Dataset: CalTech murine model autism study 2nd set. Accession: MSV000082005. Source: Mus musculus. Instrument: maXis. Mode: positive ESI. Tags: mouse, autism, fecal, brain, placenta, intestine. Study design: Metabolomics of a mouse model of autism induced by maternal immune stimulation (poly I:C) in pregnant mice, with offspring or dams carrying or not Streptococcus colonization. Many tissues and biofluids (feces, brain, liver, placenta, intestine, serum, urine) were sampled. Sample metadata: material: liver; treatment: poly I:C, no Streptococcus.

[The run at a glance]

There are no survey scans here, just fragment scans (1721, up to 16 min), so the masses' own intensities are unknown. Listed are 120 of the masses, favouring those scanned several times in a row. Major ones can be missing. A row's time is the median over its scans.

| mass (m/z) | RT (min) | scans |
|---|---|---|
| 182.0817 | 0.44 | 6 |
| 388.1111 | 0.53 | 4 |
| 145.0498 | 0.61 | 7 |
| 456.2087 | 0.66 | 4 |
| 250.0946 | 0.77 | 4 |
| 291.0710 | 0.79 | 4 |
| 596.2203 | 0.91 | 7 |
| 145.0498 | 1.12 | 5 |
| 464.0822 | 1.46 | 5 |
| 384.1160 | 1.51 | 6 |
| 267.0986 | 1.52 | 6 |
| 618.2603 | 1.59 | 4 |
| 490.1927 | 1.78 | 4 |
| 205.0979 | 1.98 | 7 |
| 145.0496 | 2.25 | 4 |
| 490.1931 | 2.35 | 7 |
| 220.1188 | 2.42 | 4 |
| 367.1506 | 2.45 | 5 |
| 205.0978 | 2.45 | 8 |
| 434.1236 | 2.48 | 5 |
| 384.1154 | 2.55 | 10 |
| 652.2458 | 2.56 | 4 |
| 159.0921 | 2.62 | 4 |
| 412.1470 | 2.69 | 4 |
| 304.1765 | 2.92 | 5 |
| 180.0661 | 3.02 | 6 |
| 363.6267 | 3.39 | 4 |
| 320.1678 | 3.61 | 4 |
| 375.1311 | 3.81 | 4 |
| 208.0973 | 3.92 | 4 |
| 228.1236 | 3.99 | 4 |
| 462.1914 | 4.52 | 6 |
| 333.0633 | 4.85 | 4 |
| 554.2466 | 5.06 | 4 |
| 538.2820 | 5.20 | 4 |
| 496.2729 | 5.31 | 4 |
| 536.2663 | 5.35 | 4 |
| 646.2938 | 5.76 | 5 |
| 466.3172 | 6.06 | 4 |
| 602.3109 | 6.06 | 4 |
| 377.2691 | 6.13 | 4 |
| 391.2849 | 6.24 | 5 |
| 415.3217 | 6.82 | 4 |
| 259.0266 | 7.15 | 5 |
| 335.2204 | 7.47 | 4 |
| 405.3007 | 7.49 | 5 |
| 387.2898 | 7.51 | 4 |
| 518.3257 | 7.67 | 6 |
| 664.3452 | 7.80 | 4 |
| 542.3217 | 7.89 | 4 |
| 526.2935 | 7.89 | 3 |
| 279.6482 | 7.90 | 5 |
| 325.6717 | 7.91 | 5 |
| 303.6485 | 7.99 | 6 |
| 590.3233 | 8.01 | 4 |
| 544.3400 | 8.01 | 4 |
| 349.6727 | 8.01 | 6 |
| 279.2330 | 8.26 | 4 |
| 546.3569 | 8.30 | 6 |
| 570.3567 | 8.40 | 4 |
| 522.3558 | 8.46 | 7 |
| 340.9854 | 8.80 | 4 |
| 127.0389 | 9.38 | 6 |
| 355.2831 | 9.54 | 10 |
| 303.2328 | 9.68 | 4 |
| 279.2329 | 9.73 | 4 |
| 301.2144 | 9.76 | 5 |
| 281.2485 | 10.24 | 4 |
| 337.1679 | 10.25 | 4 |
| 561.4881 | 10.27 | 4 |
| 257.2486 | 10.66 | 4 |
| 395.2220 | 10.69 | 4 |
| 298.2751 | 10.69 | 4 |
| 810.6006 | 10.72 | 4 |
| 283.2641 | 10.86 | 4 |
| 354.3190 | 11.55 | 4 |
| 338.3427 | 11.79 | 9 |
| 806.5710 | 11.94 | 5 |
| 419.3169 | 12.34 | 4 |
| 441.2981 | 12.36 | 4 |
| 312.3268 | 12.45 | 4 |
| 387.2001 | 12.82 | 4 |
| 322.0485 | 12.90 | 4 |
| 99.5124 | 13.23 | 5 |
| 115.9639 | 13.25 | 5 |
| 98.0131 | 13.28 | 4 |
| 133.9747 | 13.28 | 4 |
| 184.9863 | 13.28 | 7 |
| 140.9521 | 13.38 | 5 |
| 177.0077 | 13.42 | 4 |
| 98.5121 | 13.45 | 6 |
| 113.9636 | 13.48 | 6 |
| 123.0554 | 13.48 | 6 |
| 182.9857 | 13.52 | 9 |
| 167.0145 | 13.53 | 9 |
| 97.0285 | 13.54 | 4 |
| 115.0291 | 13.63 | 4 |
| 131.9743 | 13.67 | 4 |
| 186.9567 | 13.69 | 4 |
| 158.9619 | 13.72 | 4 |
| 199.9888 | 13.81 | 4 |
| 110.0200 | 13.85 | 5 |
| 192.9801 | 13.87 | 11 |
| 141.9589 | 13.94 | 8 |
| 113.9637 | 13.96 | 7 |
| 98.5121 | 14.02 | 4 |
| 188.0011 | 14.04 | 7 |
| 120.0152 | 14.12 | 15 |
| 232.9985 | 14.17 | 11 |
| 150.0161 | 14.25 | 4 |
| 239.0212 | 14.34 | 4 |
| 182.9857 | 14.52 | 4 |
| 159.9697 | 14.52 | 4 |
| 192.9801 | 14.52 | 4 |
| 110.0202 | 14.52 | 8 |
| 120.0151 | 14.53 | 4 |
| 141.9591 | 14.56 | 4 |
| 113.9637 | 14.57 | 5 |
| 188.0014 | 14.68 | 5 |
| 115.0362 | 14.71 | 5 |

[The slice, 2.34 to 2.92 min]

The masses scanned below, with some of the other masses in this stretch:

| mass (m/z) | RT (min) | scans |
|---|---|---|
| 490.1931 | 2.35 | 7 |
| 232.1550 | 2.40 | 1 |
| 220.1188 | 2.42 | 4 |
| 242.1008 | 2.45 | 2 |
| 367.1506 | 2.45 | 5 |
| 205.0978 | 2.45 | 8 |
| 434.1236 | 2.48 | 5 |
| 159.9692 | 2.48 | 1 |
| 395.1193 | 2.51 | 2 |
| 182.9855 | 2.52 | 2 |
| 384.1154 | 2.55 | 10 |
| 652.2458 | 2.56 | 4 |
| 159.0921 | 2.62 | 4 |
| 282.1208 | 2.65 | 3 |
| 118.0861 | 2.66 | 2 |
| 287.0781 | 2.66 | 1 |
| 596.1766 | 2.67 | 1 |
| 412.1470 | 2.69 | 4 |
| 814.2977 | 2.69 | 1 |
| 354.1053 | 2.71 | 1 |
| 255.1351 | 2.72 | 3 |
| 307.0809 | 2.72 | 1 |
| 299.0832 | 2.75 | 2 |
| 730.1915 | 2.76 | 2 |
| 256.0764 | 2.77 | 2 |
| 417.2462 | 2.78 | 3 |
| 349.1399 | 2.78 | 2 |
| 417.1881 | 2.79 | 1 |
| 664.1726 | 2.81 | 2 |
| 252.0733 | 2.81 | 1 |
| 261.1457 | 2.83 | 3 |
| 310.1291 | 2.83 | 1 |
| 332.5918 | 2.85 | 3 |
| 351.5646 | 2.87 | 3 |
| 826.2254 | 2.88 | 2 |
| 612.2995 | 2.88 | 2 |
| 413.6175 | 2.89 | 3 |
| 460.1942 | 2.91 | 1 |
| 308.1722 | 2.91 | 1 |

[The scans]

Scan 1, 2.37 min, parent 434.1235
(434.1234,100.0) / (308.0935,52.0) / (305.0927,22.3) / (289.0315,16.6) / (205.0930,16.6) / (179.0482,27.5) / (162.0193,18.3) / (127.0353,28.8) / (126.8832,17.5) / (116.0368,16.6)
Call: Ion C16H24N3O9S+, likely [M+H]+ of C16H23N3O9S; structure open. (p = 0.83). Likely class: Carboxylic acids and derivatives. A better scan would help confirm this.
Peak assignments: 116.0368 C7H4N2+• | 205.0930 C12H15NS+• | 289.0315 C9H9N2O9+ | 434.1234 precursor

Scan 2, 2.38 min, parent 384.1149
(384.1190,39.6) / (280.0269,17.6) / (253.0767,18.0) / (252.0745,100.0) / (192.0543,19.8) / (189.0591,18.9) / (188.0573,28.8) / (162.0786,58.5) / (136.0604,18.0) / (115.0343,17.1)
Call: Likely S-N6-succinyladenosine, O=C(O)CC(Nc1ncnc2c1ncn2C1OC(CO)C(O)C1O)C(=O)O or a close isomer (C14H17N5O8, [M+H]+). (p = 0.75). Likely class: Purine nucleosides.
Ranked candidates for C14H17N5O8 [M+H]+: S-N6-succinyladenosine, O=C(O)CC(Nc1ncnc2c1ncn2C1OC(CO)C(O)C1O)C(=O)O, p=0.43 | other, p=0.57
Peak assignments: 136.0604 C4H10NO4+ | 162.0786 C7H8N5+ | 188.0573 C8H6N5O+ | 192.0543 C9H8N2O3+• | 384.1190 precursor

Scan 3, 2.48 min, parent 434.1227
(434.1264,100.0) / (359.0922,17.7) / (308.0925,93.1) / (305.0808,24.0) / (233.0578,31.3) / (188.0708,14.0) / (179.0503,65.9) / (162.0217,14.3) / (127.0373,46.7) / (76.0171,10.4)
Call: Ion C16H24N3O9S+, likely [M+H]+ of C16H23N3O9S; structure open. A better scan would help confirm this. (p = 0.88).
Peak assignments: 127.0373 C4H5N3O2+• | 162.0217 C5H8NO3S+ | 179.0503 C13H7O+ | 188.0708 C11H10NO2+ | 305.0808 C11H17N2O6S+ | 308.0925 C10H18N3O6S+ | 359.0922 C14H19N2O7S+ (loss of C2H5NO2) | 434.1264 precursor

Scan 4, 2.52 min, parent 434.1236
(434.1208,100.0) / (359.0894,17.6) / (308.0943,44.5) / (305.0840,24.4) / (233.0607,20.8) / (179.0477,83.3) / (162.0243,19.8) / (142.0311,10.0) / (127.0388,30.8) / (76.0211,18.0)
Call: Ion C16H24N3O9S+, likely [M+H]+ of C16H23N3O9S; structure open. (p = 0.88). Likely class: Carboxylic acids and derivatives.
Peak assignments: 76.0211 C2H6NS+ | 127.0388 C6H7O3+ | 162.0243 C8H6N2S+• | 179.0477 C5H11N2O3S+ | 308.0943 C15H18NO4S+ | 359.0894 C14H19N2O7S+ (loss of C2H5NO2) | 434.1208 precursor

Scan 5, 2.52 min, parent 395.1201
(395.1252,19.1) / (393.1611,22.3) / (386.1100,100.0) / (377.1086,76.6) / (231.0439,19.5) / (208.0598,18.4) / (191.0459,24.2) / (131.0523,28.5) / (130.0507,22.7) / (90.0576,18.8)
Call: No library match. No confident formula. Losses from the precursor: H2O to 377.1086. Small ions: 130.0507 C5H8NO3+.

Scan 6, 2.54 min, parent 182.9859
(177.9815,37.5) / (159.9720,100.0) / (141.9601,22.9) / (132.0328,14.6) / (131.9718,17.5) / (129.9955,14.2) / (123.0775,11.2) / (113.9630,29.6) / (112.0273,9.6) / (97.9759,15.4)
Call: Likely inorganic or metal-containing ion. (p = 0.80)

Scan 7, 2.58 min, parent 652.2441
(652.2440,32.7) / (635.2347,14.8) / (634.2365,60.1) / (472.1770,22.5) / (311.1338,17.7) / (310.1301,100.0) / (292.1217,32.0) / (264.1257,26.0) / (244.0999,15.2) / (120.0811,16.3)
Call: Ion C27H42NO17+, likely [M+H]+ of C27H41NO17; structure open. (p = 0.94).
Peak assignments: 120.0811 C8H10N+ | 310.1301 C15H20NO6+ | 634.2365 C27H40NO16+ (loss of H2O) | 652.2440 precursor

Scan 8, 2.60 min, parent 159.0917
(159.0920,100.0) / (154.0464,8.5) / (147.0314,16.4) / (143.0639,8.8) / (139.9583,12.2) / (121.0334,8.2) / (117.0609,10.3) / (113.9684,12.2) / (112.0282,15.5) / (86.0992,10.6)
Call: Ion formula probably C10H11N2+. A better scan would help confirm this.

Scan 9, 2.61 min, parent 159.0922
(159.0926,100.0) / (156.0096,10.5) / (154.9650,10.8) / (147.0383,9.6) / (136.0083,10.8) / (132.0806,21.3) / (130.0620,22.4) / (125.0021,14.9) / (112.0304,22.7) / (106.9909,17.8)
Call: Ion formula probably C10H11N2+.

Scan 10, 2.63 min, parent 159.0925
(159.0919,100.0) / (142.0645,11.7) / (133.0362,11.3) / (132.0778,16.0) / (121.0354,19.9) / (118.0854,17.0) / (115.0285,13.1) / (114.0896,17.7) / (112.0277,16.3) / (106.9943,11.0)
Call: Ion formula probably C10H11N2+. A better scan would help confirm this.

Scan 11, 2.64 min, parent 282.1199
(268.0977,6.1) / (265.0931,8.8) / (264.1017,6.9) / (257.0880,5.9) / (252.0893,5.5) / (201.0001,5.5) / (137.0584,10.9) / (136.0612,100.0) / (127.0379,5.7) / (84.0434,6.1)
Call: Ion C11H16N5O4+, likely [M+H]+ of C11H15N5O4; structure open. (p = 0.86).
Peak assignments: 137.0584 C6H7N3O+• | 265.0931 C11H13N4O4+ (loss of NH3)

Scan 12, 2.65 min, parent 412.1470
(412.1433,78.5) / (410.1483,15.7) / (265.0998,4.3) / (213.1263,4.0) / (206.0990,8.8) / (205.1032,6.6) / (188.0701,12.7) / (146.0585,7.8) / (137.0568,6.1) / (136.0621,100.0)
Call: Ion formula probably C16H22N5O8+. A better scan would help confirm this. (p = 0.73).
Peak assignments: 136.0621 C5H6N5+ | 137.0568 C3H9N2O4+ | 188.0701 C11H10NO2+ | 412.1433 precursor

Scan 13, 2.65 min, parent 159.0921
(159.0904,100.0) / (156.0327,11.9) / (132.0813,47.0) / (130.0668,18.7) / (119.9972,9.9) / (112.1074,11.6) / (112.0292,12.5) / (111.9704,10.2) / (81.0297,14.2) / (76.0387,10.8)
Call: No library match. No confident formula. Losses from the precursor: HCN to 132.0813. Small ions: 132.0813 C9H10N+.

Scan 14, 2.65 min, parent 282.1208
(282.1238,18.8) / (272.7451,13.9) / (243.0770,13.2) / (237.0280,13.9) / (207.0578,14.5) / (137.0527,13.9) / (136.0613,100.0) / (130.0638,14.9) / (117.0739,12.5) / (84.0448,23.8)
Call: Ion formula probably C11H16N5O4+. (p = 0.68).
Peak assignments: 84.0448 C4H6NO+

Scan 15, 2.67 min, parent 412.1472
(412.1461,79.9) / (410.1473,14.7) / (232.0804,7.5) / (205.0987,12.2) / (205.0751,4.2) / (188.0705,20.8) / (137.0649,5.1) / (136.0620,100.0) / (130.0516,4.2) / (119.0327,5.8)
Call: Ion C16H22N5O8+, likely [M+H]+ of C16H21N5O8; structure open. A better scan would help confirm this. (p = 0.70).
Peak assignments: 136.0620 C5H6N5+ | 188.0705 C11H10NO2+ | 205.0751 C14H9N2+ | 205.0987 C11H13N2O2+ | 412.1461 precursor

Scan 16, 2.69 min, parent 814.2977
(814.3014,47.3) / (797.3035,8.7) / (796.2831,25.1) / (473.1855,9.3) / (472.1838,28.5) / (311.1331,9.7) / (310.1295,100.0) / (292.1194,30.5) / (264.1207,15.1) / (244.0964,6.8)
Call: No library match. No confident formula. Losses from the precursor: H2O to 796.2831.

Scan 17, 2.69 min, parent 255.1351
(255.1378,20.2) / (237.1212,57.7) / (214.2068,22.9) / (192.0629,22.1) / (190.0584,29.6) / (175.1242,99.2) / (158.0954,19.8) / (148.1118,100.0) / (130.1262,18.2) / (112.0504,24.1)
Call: Likely pyrraline, NC(CCCCn1c(C=O)ccc1CO)C(=O)O or a close isomer (C12H18N2O4, [M+H]+).

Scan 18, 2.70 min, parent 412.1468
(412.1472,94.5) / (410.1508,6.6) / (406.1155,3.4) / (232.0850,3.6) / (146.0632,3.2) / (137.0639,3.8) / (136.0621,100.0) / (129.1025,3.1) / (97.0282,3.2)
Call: Ion C16H22N5O8+, likely [M+H]+ of C16H21N5O8; structure open. A better scan would help confirm this. (p = 0.70).
Peak assignments: 136.0621 C5H6N5+ | 412.1472 precursor

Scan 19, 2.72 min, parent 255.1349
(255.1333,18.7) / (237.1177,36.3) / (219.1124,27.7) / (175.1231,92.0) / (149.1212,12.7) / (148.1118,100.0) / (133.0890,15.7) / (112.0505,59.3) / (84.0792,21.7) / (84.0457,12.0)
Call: Likely pyrraline, NC(CCCCn1c(C=O)ccc1CO)C(=O)O or a close isomer (C12H18N2O4, [M+H]+). (p = 0.75).
Ranked candidates for C12H18N2O4 [M+H]+: pyrraline, NC(CCCCn1c(C=O)ccc1CO)C(=O)O, p=0.43 | other, p=0.57
Peak assignments: 84.0457 C4H6NO+ | 133.0890 C9H11N+• | 148.1118 C10H14N+ | 149.1212 C10H15N+• | 175.1231 C11H15N2+ (loss of CH4O4) | 219.1124 C12H15N2O2+ (loss of 2 H2O) | 255.1333 precursor

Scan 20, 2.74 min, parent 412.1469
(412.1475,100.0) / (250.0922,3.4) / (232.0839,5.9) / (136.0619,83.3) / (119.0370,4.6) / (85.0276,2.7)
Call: Ion C16H22N5O8+, likely [M+H]+ of C16H21N5O8; structure open. (p = 0.74).
Ranked candidates for C16H21N5O8 [M+H]+: Nc1ncnc2c1ncn2C1OC(COC2OC(CO)C(O)C(O)C2O)C2OC21 (in silico), p=0.07 | Nc1ncnc2c1ncn2C1OC(COC2OC(CO)C(O)C(O)C2O)=CC1O (in silico), p=0.04 | other, p=0.89
Peak assignments: 232.0839 C10H10N5O2+ | 412.1475 precursor

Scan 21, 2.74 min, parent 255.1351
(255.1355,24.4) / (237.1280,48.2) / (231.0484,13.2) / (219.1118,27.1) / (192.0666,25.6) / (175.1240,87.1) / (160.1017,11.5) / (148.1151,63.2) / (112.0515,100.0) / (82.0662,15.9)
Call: Likely pyrraline, NC(CCCCn1c(C=O)ccc1CO)C(=O)O (C12H18N2O4, [M+H]+). (p = 0.82).
Ranked candidates for C12H18N2O4 [M+H]+: pyrraline, NC(CCCCn1c(C=O)ccc1CO)C(=O)O, p=0.82 | other, p=0.18
Peak assignments: 82.0662 C5H8N+ | 175.1240 C11H15N2+ (loss of CH4O4) | 192.0666 C10H10NO3+ | 219.1118 C12H15N2O2+ (loss of 2 H2O) | 255.1355 precursor

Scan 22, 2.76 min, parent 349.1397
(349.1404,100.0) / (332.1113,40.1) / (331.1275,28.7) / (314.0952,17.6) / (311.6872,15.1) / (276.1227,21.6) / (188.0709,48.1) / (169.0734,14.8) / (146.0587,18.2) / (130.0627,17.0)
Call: Ion formula probably C17H21N2O6+. (p = 0.70).
Peak assignments: 169.0734 C8H11NO3+• | 188.0709 C11H10NO2+ | 276.1227 C15H18NO4+ (loss of C2H3NO2) | 331.1275 C17H19N2O5+ (loss of H2O) | 332.1113 C17H18NO6+ (loss of NH3) | 349.1404 precursor

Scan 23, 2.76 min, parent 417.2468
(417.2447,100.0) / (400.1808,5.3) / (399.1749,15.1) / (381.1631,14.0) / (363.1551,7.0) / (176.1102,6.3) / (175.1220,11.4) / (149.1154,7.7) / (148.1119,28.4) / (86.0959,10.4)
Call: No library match. No confident formula. Small ions: 148.1119 C10H14N+, 86.0959 C5H12N+. Often a marker: 86.0959 (leucine or isoleucine immonium); isomers are possible.

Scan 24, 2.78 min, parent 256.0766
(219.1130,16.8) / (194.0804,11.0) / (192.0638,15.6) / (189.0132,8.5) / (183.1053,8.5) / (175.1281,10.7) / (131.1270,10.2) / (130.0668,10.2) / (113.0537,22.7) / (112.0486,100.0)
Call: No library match. No confident formula.

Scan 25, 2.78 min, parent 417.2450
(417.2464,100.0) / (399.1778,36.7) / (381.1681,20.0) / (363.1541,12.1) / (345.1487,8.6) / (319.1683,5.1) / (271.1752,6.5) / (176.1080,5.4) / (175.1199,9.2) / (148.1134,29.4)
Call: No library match. No confident formula. Small ions: 148.1134 C10H14N+.

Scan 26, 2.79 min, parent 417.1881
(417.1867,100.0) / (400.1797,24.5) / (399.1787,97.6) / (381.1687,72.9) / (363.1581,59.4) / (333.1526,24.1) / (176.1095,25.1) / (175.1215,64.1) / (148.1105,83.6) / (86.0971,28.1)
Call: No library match. No confident formula. Losses from the precursor: H2O to 399.1787, 2 H2O to 381.1687, 3 H2O to 363.1581. Small ions: 86.0971 C5H12N+. Often a marker: 86.0971 (leucine or isoleucine immonium); isomers are possible.

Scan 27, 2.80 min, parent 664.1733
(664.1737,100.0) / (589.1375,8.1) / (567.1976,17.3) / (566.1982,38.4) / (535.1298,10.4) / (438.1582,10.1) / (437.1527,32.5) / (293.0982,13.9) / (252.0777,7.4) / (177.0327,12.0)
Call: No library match. No confident formula. Losses from the precursor: H3PO4 to 566.1982, C5H7NO3 to 535.1298.

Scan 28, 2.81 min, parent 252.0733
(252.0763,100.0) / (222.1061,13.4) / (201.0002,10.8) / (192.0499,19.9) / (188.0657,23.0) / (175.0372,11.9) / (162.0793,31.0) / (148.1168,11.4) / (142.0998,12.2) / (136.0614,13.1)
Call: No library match. No confident formula.

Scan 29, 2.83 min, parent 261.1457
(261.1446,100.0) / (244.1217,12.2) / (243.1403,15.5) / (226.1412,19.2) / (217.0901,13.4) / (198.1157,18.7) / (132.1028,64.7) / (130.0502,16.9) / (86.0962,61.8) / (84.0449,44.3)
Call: Tentatively gamma-Glutamylleucine, CC(C)CC(NC(=O)CCC(N)C(=O)O)C(=O)O or a related isomer (C11H20N2O5, [M+H]+). (p = 0.58). Likely class: Carboxylic acids and derivatives.
Ranked candidates for C11H20N2O5 [M+H]+: gamma-Glutamylleucine, CC(C)CC(NC(=O)CCC(N)C(=O)O)C(=O)O, p=0.43 | gamma-Glu-Ile, CCC(C)C(NC(=O)CCC(N)C(=O)O)C(=O)O, p=0.20 | 2-[[(4S)-4-amino-4-carboxybutanoyl]amino]hexanoic acid, CCCCC(NC(=O)CCC(N)C(=O)O)C(=O)O, p=0.08 | other, p=0.29
Peak assignments: 84.0449 C4H6NO+ | 86.0962 C5H12N+ | 130.0502 C5H8NO3+ | 132.1028 C6H14NO2+ | 261.1446 precursor

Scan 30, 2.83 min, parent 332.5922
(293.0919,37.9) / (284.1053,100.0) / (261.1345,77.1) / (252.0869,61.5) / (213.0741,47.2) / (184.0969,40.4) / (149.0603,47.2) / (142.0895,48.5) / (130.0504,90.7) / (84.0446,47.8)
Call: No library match. No confident formula. Small ions: 130.0504 C5H8NO3+, 84.0446 C4H6NO+. Often a marker: 84.0446 (glutamate or glutamine fragment); isomers are possible.

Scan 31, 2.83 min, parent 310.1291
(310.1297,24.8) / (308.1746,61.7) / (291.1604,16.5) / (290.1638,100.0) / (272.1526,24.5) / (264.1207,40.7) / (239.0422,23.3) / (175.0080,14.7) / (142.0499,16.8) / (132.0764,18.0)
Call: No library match. No confident formula. Small ions: 142.0499 C6H8NO3+.

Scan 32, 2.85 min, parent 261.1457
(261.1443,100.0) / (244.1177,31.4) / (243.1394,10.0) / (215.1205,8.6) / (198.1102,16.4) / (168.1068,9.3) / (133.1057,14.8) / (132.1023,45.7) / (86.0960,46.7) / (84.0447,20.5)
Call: Tentatively gamma-Glutamylleucine, CC(C)CC(NC(=O)CCC(N)C(=O)O)C(=O)O or a related isomer (C11H20N2O5, [M+H]+). (p = 0.58). Likely class: Carboxylic acids and derivatives.
Ranked candidates for C11H20N2O5 [M+H]+: gamma-Glutamylleucine, CC(C)CC(NC(=O)CCC(N)C(=O)O)C(=O)O, p=0.42 | gamma-Glu-Ile, CCC(C)C(NC(=O)CCC(N)C(=O)O)C(=O)O, p=0.26 | 2-[[(4S)-4-amino-4-carboxybutanoyl]amino]hexanoic acid, CCCCC(NC(=O)CCC(N)C(=O)O)C(=O)O, p=0.07 | other, p=0.25
Peak assignments: 84.0447 C4H6NO+ | 86.0960 C5H12N+ | 132.1023 C6H14NO2+ | 244.1177 C11H18NO5+ (loss of NH3) | 261.1443 precursor

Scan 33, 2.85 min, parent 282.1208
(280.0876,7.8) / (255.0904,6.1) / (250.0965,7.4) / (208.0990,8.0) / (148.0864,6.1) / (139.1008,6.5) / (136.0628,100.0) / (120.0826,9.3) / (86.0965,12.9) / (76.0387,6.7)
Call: Ion formula probably C11H16N5O4+. (p = 0.68).
Peak assignments: 76.0387 C2H6NO2+ | 86.0965 C5H12N+ | 136.0628 C5H6N5+ | 148.0864 C8H10N3+

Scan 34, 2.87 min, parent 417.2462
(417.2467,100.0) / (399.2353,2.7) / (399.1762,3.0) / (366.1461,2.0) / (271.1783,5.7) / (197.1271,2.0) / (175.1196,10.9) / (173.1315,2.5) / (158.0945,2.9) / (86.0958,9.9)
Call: Ion formula probably C17H33N6O6+. (p = 0.58).
Ranked candidates for C17H32N6O6 [M+H]+: CC(C)CC(NC(=O)CCC(N)C(=O)O)C(=O)NC(CCCN=C(N)N)C(=O)O, p=0.14 | glutamylisoleucylarginine, CCC(C)C(NC(=O)C(N)CCC(=O)O)C(=O)NC(CCCN=C(N)N)C(=O)O, p=0.06 | other, p=0.80
Peak assignments: 86.0958 C5H12N+ | 173.1315 C13H17+ | 175.1196 C6H15N4O2+ | 197.1271 C8H15N5O+• | 399.2353 C17H31N6O5+ (loss of H2O) | 417.2467 precursor

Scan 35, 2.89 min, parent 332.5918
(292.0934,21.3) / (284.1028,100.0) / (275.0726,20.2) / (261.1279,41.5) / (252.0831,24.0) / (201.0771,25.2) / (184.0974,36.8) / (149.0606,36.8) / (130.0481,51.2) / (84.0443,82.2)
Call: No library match. No confident formula. Small ions: 84.0443 C4H6NO+. Often a marker: 84.0443 (glutamate or glutamine fragment); isomers are possible.

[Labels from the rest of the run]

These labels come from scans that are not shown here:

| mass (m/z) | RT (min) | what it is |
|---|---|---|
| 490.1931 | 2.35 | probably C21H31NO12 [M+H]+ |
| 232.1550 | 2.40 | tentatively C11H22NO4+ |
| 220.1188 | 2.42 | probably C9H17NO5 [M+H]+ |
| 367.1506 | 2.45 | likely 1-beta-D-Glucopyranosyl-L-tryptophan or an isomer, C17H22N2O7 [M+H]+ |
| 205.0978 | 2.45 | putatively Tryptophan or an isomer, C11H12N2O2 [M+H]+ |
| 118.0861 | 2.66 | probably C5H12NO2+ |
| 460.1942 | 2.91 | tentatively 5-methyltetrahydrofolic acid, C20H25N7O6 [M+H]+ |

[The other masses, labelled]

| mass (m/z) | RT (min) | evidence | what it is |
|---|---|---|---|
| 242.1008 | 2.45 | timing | probably [M+Na]+ of the molecule that gives 220.1188 (C9H17NO5) |
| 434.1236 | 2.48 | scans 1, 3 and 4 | probably C16H23N3O9S [M+H]+ |
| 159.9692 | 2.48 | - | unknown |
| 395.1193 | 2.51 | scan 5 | unknown |
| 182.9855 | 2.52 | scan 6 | probably an inorganic or metal-containing ion |
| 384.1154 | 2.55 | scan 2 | likely S-N6-succinyladenosine or an isomer, C14H17N5O8 [M+H]+ |
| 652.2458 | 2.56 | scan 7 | probably C27H41NO17 [M+H]+ |
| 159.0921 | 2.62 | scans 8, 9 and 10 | tentatively C10H11N2+ |
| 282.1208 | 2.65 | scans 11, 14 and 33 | probably C11H15N5O4 [M+H]+ |
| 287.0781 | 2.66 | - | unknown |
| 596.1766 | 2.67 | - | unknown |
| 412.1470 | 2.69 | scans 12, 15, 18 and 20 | probably C16H21N5O8 [M+H]+ |
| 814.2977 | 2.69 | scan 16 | unknown |
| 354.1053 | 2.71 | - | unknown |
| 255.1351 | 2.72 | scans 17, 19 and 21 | likely pyrraline or an isomer, C12H18N2O4 [M+H]+ |
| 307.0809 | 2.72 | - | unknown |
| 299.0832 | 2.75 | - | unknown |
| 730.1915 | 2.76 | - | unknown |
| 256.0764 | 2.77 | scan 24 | unknown |
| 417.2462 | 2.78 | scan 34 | tentatively C17H33N6O6+ |
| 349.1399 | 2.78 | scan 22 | tentatively C17H21N2O6+ |
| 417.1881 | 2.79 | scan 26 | unknown |
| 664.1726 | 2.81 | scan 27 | unknown |
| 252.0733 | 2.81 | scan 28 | unknown |
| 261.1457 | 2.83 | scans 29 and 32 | tentatively gamma-Glutamylleucine or an isomer, C11H20N2O5 [M+H]+ |
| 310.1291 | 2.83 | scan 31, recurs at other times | unknown (perhaps background, or a peak's tail) |
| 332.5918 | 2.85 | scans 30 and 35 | unknown |
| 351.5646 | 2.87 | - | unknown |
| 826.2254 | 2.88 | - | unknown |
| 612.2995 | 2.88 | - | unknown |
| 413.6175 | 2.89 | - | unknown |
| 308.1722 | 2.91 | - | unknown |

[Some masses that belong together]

- At 2.42 min, 2 masses probably come from one molecule, C9H17NO5: 220.1188 [M+H]+ and 242.1008 [M+Na]+.